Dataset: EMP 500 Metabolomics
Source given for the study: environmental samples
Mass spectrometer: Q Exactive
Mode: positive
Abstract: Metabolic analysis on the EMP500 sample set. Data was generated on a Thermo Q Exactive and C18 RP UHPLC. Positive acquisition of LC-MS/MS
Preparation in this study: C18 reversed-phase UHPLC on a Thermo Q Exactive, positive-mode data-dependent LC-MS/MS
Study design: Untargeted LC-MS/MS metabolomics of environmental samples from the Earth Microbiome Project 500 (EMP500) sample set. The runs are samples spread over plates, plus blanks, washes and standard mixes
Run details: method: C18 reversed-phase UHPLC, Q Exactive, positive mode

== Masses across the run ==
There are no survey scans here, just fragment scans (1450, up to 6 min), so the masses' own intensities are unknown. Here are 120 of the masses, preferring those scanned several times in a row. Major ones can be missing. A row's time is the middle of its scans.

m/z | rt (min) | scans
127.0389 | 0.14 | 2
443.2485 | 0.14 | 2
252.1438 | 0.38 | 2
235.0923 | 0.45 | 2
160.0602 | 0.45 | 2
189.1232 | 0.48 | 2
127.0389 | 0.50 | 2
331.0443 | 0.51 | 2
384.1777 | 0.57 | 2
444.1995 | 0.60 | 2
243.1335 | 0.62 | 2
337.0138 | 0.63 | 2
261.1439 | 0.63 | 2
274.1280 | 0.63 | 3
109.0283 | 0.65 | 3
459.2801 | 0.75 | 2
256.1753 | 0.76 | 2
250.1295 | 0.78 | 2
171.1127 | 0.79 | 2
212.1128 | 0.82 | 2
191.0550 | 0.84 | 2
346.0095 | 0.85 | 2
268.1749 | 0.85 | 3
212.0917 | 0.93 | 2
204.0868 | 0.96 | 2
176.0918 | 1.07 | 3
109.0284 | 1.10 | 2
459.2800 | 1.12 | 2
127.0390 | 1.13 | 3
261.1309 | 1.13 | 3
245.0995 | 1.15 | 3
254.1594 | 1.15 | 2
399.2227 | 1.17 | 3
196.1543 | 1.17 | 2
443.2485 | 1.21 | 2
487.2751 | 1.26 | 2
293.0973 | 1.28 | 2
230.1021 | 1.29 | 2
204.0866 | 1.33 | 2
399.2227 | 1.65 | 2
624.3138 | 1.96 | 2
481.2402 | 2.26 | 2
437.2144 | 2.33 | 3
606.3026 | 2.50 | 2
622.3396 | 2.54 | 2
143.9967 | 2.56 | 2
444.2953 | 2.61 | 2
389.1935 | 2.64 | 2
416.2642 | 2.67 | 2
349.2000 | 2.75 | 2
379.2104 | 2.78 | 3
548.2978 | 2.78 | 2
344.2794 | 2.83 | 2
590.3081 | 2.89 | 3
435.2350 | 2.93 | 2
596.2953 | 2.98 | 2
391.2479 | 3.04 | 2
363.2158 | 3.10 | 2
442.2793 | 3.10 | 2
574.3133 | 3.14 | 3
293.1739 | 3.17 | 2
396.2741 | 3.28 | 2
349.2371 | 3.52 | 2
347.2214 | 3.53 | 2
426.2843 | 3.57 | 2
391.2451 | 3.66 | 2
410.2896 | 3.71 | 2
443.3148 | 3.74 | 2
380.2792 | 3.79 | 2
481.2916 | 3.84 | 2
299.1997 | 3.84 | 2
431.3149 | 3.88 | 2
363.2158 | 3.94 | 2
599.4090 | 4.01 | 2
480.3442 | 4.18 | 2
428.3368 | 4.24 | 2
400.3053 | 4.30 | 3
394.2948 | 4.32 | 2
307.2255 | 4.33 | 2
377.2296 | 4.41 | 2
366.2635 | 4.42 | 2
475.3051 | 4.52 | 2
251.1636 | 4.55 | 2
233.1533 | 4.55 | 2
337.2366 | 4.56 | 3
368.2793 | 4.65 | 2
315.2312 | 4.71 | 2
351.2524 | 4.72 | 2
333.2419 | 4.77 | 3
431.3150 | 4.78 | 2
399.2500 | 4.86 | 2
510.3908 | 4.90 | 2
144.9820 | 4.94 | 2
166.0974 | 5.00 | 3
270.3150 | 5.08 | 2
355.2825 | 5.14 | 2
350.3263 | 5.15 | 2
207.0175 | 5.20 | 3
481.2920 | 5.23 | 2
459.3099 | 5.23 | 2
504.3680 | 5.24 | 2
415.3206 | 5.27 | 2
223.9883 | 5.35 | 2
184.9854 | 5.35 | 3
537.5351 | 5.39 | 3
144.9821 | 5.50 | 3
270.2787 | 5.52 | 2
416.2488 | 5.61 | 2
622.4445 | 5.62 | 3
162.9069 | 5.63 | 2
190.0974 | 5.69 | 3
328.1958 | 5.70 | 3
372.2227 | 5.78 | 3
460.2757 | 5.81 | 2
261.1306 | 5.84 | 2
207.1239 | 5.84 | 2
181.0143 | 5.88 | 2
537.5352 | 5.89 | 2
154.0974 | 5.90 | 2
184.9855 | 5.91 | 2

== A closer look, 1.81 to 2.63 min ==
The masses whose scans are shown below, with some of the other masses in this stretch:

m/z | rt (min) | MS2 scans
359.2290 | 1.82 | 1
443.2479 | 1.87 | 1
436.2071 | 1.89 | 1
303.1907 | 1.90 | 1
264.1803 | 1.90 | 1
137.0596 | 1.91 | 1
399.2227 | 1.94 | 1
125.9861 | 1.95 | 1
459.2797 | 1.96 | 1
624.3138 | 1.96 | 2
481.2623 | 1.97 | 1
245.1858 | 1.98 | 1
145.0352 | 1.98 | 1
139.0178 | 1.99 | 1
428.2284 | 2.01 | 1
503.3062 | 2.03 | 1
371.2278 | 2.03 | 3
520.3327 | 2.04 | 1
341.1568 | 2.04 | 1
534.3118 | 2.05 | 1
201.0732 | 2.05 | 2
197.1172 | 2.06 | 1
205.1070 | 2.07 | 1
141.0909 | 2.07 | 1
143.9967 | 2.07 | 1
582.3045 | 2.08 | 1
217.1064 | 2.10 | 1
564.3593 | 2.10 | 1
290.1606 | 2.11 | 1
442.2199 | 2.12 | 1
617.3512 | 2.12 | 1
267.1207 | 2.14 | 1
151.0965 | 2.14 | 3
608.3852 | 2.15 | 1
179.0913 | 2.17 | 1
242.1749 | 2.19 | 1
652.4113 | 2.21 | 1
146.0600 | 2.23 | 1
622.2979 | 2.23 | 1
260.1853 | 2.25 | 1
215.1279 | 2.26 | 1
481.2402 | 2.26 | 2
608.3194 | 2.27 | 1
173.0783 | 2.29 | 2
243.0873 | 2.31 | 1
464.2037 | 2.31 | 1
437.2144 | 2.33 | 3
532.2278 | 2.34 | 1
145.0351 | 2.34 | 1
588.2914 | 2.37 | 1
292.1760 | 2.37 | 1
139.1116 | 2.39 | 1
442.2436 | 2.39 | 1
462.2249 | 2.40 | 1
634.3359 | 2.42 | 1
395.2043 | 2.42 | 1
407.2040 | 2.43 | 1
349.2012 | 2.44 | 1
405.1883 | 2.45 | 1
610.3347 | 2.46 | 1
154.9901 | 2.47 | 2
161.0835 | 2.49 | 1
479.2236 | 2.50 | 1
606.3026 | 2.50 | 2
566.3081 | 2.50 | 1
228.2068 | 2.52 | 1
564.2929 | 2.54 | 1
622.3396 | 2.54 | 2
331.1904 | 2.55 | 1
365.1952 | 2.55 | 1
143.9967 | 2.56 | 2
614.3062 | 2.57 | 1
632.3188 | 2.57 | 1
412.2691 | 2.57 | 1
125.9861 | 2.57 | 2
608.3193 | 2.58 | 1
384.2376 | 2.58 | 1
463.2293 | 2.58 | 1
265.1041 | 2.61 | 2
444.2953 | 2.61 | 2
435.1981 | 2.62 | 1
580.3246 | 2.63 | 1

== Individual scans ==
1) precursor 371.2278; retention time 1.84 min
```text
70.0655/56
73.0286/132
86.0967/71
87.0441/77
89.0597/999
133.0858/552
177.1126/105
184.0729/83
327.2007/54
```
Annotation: [M+H]+ of C16H34O9; best candidate, uncertain: Octaethylene glycol, OCCOCCOCCOCCOCCOCCOCCOCCO.
Possible structures for C16H34O9 [M+H]+ (probability):
  Octaethylene glycol, OCCOCCOCCOCCOCCOCCOCCOCCO (0.65)
  other (0.35)
Peaks:
  m/z 327.2007 C14H31O8+ loss of C2H4O
  m/z 177.1126 C8H17O4+
  m/z 133.0858 C6H13O3+
  m/z 89.0597 C4H9O2+
  m/z 87.0441 C4H7O2+
  m/z 73.0286 C3H5O2+

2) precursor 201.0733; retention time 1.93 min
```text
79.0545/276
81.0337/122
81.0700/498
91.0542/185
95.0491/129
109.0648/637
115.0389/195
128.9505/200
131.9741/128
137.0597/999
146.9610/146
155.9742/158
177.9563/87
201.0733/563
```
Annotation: Reads as inorganic or metal-containing ion. A better scan would help confirm this.

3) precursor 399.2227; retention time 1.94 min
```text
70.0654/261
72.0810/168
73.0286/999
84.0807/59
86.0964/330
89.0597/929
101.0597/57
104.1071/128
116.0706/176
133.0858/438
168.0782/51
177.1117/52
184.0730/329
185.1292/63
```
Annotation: Fragments with one fitting formula: 133.0858 C6H13O3+, 116.0706 C5H10NO2+, 104.1071 C5H14NO+, 101.0597 C5H9O2+, 89.0597 C4H9O2+, 86.0964 C5H12N+, 84.0807 C5H10N+, 73.0286 C3H5O2+, 72.0810 C4H10N+, 70.0654 C4H8N+. Possible markers: 133.0858 (polyethylene glycol unit), 89.0597 (polyethylene glycol unit), 70.0654 (proline immonium). Tentative formulas, best first: C18H31N4O6+ 0.14. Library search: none.

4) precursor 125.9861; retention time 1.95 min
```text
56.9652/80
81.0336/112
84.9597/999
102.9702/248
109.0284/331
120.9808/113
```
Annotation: Reads as calcium adduct ion (CaC3H4NO2+).

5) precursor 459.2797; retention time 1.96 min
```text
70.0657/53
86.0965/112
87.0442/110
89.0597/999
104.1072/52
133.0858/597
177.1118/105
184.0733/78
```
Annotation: Fragments with one fitting formula: 133.0858 C6H13O3+, 104.1072 C5H14NO+, 89.0597 C4H9O2+, 87.0442 C4H7O2+, 86.0965 C5H12N+, 70.0657 C4H8N+. Possible markers: 133.0858 (polyethylene glycol unit), 89.0597 (polyethylene glycol unit). No formula scored well. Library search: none.

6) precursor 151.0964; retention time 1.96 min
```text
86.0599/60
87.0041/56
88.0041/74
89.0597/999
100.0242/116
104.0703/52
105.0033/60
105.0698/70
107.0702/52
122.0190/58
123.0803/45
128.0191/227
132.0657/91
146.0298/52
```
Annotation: Likely Triethylene glycol, OCCOCCOCCO (C6H14O4, [M+H]+).
Possible structures for C6H14O4 [M+H]+ (probability):
  Triethylene glycol, OCCOCCOCCO (0.79)
  other (0.21)
Peaks:
  m/z 107.0702 C4H11O3+ loss of C2H4O
  m/z 89.0597 C4H9O2+ from *CCOCCO

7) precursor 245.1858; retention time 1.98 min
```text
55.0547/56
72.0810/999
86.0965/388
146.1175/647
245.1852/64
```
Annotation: C12H25N2O3+; most likely C12H24N2O3 as [M+H]+. No structure assigned. Likely class: Carboxylic acids and derivatives.
Peaks:
  m/z 245.1852 precursor
  m/z 146.1175 C7H16NO2+ loss of C5H9NO
  m/z 86.0965 C5H12N+
  m/z 72.0810 C4H10N+
  m/z 55.0547 C4H7+

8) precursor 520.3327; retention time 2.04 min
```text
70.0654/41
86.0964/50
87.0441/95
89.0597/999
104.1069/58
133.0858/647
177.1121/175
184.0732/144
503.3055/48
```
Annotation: The ion is C22H50NO12+.
Peaks:
  m/z 503.3055 C22H47O12+ loss of NH3
  m/z 177.1121 C8H17O4+
  m/z 133.0858 C6H13O3+
  m/z 89.0597 C4H9O2+
  m/z 87.0441 C4H7O2+

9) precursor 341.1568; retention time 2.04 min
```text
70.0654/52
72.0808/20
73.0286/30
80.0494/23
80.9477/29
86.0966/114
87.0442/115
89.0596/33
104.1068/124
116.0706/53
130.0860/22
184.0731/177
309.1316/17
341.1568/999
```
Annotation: Fragments with one fitting formula: 116.0706 C5H10NO2+, 104.1068 C5H14NO+, 89.0596 C4H9O2+, 87.0442 C4H7O2+, 86.0966 C5H12N+, 80.0494 C5H6N+, 73.0286 C3H5O2+, 72.0808 C4H10N+, 70.0654 C4H8N+. Possible markers: 104.1068 (choline), 89.0596 (polyethylene glycol unit), 70.0654 (proline immonium). No formula scored well. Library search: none.

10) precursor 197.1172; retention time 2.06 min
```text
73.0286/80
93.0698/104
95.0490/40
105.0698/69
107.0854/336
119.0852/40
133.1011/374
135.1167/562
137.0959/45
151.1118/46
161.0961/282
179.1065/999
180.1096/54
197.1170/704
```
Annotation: Level 2: Loliolide | C11H16O3 | [M+H]+ | CC1(C)CC(O)CC2(C)OC(=O)C=C12.
Peaks:
  m/z 197.1170 precursor
  m/z 179.1065 C11H15O2+ loss of H2O
  m/z 161.0961 C11H13O+ loss of 2 H2O
  m/z 151.1118 C10H15O+ loss of CH2O2
  m/z 137.0959 C9H13O+ loss of C2H4O2
  m/z 135.1167 C10H15+ loss of CH2O3
  m/z 133.1011 C10H13+ loss of CH2O2 + H2O
  m/z 119.0852 C9H11+ loss of C2H6O3
  m/z 107.0854 C8H11+ loss of C3H6O3
  m/z 105.0698 C8H9+ loss of C3H8O3
  m/z 95.0490 C6H7O+
  m/z 93.0698 C7H9+

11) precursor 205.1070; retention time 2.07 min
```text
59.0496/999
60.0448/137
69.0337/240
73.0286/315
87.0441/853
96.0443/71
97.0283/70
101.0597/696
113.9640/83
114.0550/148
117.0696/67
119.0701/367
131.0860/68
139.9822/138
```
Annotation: C9H17O5+; most likely C9H16O5 as [M+H]+. No structure assigned.
Possible structures for C9H16O5 [M+H]+ (probability):
  [(2R)-4-methoxy-4-oxobutan-2-yl] (3R)-3-hydroxybutanoate, COC(=O)CC(C)OC(=O)CC(C)O (in silico) (0.11)
  other (0.89)
Peaks:
  m/z 119.0701 C5H11O3+ loss of C4H6O2
  m/z 101.0597 C5H9O2+
  m/z 97.0283 C5H5O2+
  m/z 87.0441 C4H7O2+
  m/z 73.0286 C3H5O2+
  m/z 69.0337 C4H5O+
  m/z 59.0496 C3H7O+

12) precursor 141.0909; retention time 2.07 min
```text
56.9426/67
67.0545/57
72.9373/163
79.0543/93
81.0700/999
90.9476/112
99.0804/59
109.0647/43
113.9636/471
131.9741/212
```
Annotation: The ion is C8H13O2+.
Peaks:
  m/z 109.0647 C7H9O+ loss of CH4O
  m/z 99.0804 C6H11O+ loss of C2H2O
  m/z 81.0700 C6H9+ loss of C2H4O2
  m/z 79.0543 C6H7+ loss of C2H6O2
  m/z 67.0545 C5H7+ loss of C3H6O2

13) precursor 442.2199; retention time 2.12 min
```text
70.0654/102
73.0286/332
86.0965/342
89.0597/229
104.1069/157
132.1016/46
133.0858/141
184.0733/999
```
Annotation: Ion formula probably C18H37NO9P+.
Peaks:
  m/z 184.0733 C5H15NO4P+
  m/z 133.0858 C6H13O3+
  m/z 132.1016 C6H14NO2+
  m/z 104.1069 C5H14NO+
  m/z 89.0597 C4H9O2+
  m/z 86.0965 C5H12N+
  m/z 73.0286 C3H5O2+
  m/z 70.0654 C4H8N+

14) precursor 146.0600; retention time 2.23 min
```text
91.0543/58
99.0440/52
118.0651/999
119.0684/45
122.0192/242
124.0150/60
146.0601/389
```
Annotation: The ion is C9H8NO+.
Peaks:
  m/z 146.0601 precursor
  m/z 118.0651 C8H8N+ loss of CO
  m/z 91.0543 C7H7+ loss of C2HNO

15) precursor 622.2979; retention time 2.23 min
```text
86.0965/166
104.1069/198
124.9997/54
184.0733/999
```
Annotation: Fragments with one fitting formula: 104.1069 C5H14NO+, 86.0965 C5H12N+. Possible markers: 104.1069 (choline). Tentative formulas, best first: C33H45NNaO9+ 0.36. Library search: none.

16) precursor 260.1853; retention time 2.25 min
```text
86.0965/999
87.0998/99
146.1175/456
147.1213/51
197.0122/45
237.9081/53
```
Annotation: The ion is C13H26NO4+. Likely class: Carboxylic acids and derivatives.
Peaks:
  m/z 146.1175 C7H16NO2+
  m/z 86.0965 C5H12N+

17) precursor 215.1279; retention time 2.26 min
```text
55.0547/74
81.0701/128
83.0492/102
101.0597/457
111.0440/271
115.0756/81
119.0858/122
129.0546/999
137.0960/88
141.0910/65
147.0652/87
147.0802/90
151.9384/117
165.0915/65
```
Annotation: C11H19O4+; most likely C11H18O4 as [M+H]+. No structure assigned.
Peaks:
  m/z 165.0915 C10H13O2+
  m/z 147.0802 C10H11O+
  m/z 147.0652 C6H11O4+ loss of C5H8
  m/z 141.0910 C8H13O2+ loss of C3H6O2
  m/z 137.0960 C9H13O+ loss of C2H6O3
  m/z 129.0546 C6H9O3+ loss of C5H10O
  m/z 119.0858 C9H11+
  m/z 115.0756 C6H11O2+
  m/z 111.0440 C6H7O2+
  m/z 101.0597 C5H9O2+
  m/z 83.0492 C5H7O+
  m/z 81.0701 C6H9+
  m/z 55.0547 C4H7+

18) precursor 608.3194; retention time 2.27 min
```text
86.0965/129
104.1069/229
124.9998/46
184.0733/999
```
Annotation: Ion formula probably C28H51NO11P+. Another ion of the same compound would help confirm this.
Peaks:
  m/z 184.0733 C5H15NO4P+
  m/z 124.9998 C2H6O4P+
  m/z 104.1069 C5H14NO+
  m/z 86.0965 C5H12N+

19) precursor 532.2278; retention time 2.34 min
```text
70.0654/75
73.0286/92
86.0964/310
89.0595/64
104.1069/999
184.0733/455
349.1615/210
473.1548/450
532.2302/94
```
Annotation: Losses from the precursor: C3H9N to 473.1548. Fragments with one fitting formula: 104.1069 C5H14NO+, 89.0595 C4H9O2+, 86.0964 C5H12N+, 73.0286 C3H5O2+, 70.0654 C4H8N+. Possible markers: 104.1069 (choline). Tentative formulas, best first: C26H34N3O9+ 0.24. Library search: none.

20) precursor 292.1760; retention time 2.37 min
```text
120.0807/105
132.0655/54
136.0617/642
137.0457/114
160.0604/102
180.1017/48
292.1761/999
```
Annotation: Fragments with one fitting formula: 137.0457 C5H5N4O+, 136.0617 C5H6N5+, 132.0655 C5H10NO3+. Possible markers: 136.0617 (protonated adenine). No formula scored well. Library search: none.

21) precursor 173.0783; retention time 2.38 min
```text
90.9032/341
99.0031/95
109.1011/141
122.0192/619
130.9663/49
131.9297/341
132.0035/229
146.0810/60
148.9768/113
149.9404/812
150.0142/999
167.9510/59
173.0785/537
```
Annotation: The ion is C6H14NaO4+. Another ion of the same compound would help confirm this. Some main peaks are unassigned, so the spectrum may be mixed.

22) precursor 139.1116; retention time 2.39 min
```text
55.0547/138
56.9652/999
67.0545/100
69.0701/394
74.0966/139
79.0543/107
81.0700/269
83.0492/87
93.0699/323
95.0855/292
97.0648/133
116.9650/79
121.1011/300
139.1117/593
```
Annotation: The ion is C9H15O+.
Possible structures (probability):
  Trans,cis-2,6-Nonadienal, CCC=CCCC=CC=O as [M+H]+ (0.07)
  4-Hydroxynonenal, CCCCCC(O)C=CC=O as [M+H-H2O]+ (0.05)
  2-prop-2-enylcyclohexan-1-one, C=CCC1CCCCC1=O as [M+H]+ (0.03)
  other (0.85)
Peaks:
  m/z 139.1117 precursor
  m/z 121.1011 C9H13+ loss of H2O
  m/z 97.0648 C6H9O+ loss of C3H6
  m/z 95.0855 C7H11+ loss of C2H4O
  m/z 93.0699 C7H9+ loss of C2H6O
  m/z 83.0492 C5H7O+ loss of C4H8
  m/z 81.0700 C6H9+ loss of C3H6O
  m/z 79.0543 C6H7+ loss of C3H8O
  m/z 69.0701 C5H9+ loss of C4H6O
  m/z 67.0545 C5H7+ loss of C4H8O
  m/z 55.0547 C4H7+ loss of C5H8O

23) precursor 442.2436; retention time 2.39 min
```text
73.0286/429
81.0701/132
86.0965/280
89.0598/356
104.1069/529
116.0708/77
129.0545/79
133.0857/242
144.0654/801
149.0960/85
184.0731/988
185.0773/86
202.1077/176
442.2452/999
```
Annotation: Tentative formulas, best first: C22H36NO8+ 0.78. Assuming C22H36NO8+: peaks explained: 202.1077 C9H16NO4+, 149.0960 C10H13O+, 133.0857 C6H13O3+, 129.0545 C6H9O3+, 89.0598 C4H9O2+, 81.0701 C6H9+, 73.0286 C3H5O2+. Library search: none.

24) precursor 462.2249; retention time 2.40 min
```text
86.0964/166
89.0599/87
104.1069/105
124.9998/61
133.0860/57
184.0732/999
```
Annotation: Tentative formulas, best first: C21H37NO8P+ 0.67. If right, neutral C21H36NO8P, [M+H]+. Assuming C21H37NO8P+: fragments: 184.0732 C5H15NO4P+, 133.0860 C6H13O3+, 124.9998 C2H6O4P+, 104.1069 C5H14NO+, 89.0599 C4H9O2+, 86.0964 C5H12N+. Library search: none.

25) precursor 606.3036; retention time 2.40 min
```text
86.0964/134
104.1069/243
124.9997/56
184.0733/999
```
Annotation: Ion formula probably C28H49NO11P+.
Peaks:
  m/z 184.0733 C5H15NO4P+
  m/z 124.9997 C2H6O4P+
  m/z 104.1069 C5H14NO+
  m/z 86.0964 C5H12N+

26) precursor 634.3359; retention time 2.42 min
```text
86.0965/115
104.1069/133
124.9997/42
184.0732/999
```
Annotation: Ion formula probably C30H53NO11P+.
Peaks:
  m/z 184.0732 C5H15NO4P+
  m/z 124.9997 C2H6O4P+
  m/z 104.1069 C5H14NO+
  m/z 86.0965 C5H12N+

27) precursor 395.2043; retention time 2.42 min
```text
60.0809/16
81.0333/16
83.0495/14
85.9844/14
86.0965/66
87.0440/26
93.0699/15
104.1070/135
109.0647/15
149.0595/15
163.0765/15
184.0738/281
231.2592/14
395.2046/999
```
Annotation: Fragments with one fitting formula: 109.0647 C7H9O+, 104.1070 C5H14NO+, 93.0699 C7H9+, 87.0440 C4H7O2+, 86.0965 C5H12N+, 83.0495 C5H7O+, 81.0333 C5H5O+, 60.0809 C3H10N+. Possible markers: 104.1070 (choline). No formula scored well. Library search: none.

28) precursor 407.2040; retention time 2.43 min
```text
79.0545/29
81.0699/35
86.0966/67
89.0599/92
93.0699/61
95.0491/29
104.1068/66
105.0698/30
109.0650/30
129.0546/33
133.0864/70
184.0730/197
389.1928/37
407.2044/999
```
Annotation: Losses from the precursor: H2O to 389.1928. Fragments with one fitting formula: 133.0864 C6H13O3+, 129.0546 C6H9O3+, 109.0650 C7H9O+, 105.0698 C8H9+, 104.1068 C5H14NO+, 95.0491 C6H7O+, 93.0699 C7H9+, 89.0599 C4H9O2+, 86.0966 C5H12N+, 81.0699 C6H9+, 79.0545 C6H7+. Possible markers: 133.0864 (polyethylene glycol unit), 104.1068 (choline), 89.0599 (polyethylene glycol unit). No formula scored well. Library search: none.

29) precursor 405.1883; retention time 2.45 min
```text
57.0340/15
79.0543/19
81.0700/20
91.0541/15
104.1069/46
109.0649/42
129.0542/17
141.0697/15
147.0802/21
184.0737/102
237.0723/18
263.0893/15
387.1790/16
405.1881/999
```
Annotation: Losses from the precursor: H2O to 387.1790. Fragments with one fitting formula: 141.0697 C11H9+, 109.0649 C7H9O+, 104.1069 C5H14NO+, 91.0541 C7H7+, 81.0700 C6H9+, 79.0543 C6H7+, 57.0340 C3H5O+. Possible markers: 104.1069 (choline), 91.0541 (benzyl or tropylium). No formula scored well. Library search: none.

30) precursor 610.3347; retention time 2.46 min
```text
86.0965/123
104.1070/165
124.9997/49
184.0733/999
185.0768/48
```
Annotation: The ion is C28H53NO11P+.
Peaks:
  m/z 184.0733 C5H15NO4P+
  m/z 124.9997 C2H6O4P+
  m/z 104.1070 C5H14NO+
  m/z 86.0965 C5H12N+

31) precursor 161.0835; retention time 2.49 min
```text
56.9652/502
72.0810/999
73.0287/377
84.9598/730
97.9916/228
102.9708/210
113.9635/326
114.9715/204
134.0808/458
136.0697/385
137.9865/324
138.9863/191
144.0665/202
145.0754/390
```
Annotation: Fragments with one fitting formula: 72.0810 C4H10N+. No formula scored well. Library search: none.

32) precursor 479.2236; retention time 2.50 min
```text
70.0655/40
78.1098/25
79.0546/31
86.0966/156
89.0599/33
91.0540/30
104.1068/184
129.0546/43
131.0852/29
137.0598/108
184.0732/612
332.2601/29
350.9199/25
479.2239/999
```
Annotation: Fragments with one fitting formula: 129.0546 C6H9O3+, 104.1068 C5H14NO+, 89.0599 C4H9O2+, 86.0966 C5H12N+, 79.0546 C6H7+, 70.0655 C4H8N+. Possible markers: 104.1068 (choline). No formula scored well. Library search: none.

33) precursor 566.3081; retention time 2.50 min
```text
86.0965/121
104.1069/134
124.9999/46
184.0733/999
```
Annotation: Fragments with one fitting formula: 104.1069 C5H14NO+, 86.0965 C5H12N+. No formula scored well. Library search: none.

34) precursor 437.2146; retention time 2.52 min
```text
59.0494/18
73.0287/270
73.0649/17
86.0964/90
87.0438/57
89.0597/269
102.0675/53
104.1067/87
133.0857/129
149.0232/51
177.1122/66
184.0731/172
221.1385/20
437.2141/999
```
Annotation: Fragments with one fitting formula: 104.1067 C5H14NO+, 89.0597 C4H9O2+, 87.0438 C4H7O2+, 86.0964 C5H12N+, 73.0649 C4H9O+, 73.0287 C3H5O2+, 59.0494 C3H7O+. Possible markers: 104.1067 (choline), 89.0597 (polyethylene glycol unit). No formula scored well. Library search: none.

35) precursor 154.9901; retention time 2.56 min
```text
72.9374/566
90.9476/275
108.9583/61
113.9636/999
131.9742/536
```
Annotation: Reads as inorganic or metal-containing ion.

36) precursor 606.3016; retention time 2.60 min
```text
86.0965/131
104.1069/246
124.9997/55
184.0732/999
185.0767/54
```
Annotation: Ion formula probably C28H49NO11P+.
Peaks:
  m/z 184.0732 C5H15NO4P+
  m/z 124.9997 C2H6O4P+
  m/z 104.1069 C5H14NO+
  m/z 86.0965 C5H12N+

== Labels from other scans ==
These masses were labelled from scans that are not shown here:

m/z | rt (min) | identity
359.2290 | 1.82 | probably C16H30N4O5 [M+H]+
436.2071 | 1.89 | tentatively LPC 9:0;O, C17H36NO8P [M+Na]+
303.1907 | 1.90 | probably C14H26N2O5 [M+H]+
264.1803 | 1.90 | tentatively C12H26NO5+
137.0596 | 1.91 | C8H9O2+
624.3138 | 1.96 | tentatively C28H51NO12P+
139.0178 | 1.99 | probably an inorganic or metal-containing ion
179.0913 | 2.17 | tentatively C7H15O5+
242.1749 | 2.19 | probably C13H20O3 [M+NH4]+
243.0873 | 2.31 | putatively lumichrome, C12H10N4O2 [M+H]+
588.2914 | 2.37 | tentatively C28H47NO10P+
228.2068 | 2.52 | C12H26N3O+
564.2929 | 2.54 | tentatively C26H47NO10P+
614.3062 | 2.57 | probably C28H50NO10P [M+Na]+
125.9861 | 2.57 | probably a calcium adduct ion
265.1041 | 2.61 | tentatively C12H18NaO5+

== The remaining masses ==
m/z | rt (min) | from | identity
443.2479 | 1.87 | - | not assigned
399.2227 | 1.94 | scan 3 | not assigned
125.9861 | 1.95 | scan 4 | probably a calcium adduct ion
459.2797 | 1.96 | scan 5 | not assigned
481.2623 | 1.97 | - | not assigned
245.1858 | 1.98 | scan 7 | probably C12H24N2O3 [M+H]+
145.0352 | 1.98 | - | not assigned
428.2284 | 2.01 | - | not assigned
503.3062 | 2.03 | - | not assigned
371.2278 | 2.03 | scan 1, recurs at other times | tentatively Octaethylene glycol, C16H34O9 [M+H]+, usually a lab contaminant (perhaps background, or a peak's tail)
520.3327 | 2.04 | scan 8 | C22H50NO12+, in a PEG-type series, so probably a contaminant
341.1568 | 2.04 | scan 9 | not assigned
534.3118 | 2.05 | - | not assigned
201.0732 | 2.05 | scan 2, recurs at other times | probably an inorganic or metal-containing ion (perhaps background, or a peak's tail)
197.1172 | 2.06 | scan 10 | putatively Loliolide, C11H16O3 [M+H]+
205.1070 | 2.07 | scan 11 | probably C9H16O5 [M+H]+
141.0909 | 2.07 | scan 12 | C8H13O2+
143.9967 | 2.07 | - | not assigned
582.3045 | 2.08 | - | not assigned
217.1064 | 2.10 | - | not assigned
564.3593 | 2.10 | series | probably a PEG-type polymer or detergent, one of a series with steps of C2H4O
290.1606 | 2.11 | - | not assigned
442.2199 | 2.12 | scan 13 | tentatively C18H37NO9P+
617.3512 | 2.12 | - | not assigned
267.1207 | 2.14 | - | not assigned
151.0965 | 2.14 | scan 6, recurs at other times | likely Triethylene glycol, C6H14O4 [M+H]+, usually a lab contaminant (perhaps background, or a peak's tail)
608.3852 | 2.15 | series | probably a PEG-type polymer or detergent, one of a series with steps of C2H4O
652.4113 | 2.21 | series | probably a PEG-type polymer or detergent, one of a series with steps of C2H4O
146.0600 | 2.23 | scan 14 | C9H8NO+
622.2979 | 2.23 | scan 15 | not assigned
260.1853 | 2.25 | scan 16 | C13H26NO4+
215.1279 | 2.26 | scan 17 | probably C11H18O4 [M+H]+
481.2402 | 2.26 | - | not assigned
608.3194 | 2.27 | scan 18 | tentatively C28H51NO11P+
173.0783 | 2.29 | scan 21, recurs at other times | probably C6H14NaO4+ (the spectrum may be mixed) (perhaps background, or a peak's tail)
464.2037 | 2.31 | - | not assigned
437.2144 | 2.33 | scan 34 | not assigned
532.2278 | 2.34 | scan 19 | not assigned
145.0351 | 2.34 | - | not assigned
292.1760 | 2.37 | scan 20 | not assigned
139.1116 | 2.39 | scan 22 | C9H15O+
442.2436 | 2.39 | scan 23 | not assigned
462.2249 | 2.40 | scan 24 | not assigned
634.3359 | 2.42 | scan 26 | tentatively C30H53NO11P+
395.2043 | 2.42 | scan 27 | not assigned
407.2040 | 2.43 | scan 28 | not assigned
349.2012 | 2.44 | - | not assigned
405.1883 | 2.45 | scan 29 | not assigned
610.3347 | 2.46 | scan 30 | C28H53NO11P+
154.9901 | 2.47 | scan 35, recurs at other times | probably an inorganic or metal-containing ion (perhaps background, or a peak's tail)
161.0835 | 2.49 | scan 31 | not assigned
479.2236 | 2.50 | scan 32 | not assigned
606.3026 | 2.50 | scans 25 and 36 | tentatively C28H49NO11P+
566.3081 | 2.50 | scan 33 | not assigned
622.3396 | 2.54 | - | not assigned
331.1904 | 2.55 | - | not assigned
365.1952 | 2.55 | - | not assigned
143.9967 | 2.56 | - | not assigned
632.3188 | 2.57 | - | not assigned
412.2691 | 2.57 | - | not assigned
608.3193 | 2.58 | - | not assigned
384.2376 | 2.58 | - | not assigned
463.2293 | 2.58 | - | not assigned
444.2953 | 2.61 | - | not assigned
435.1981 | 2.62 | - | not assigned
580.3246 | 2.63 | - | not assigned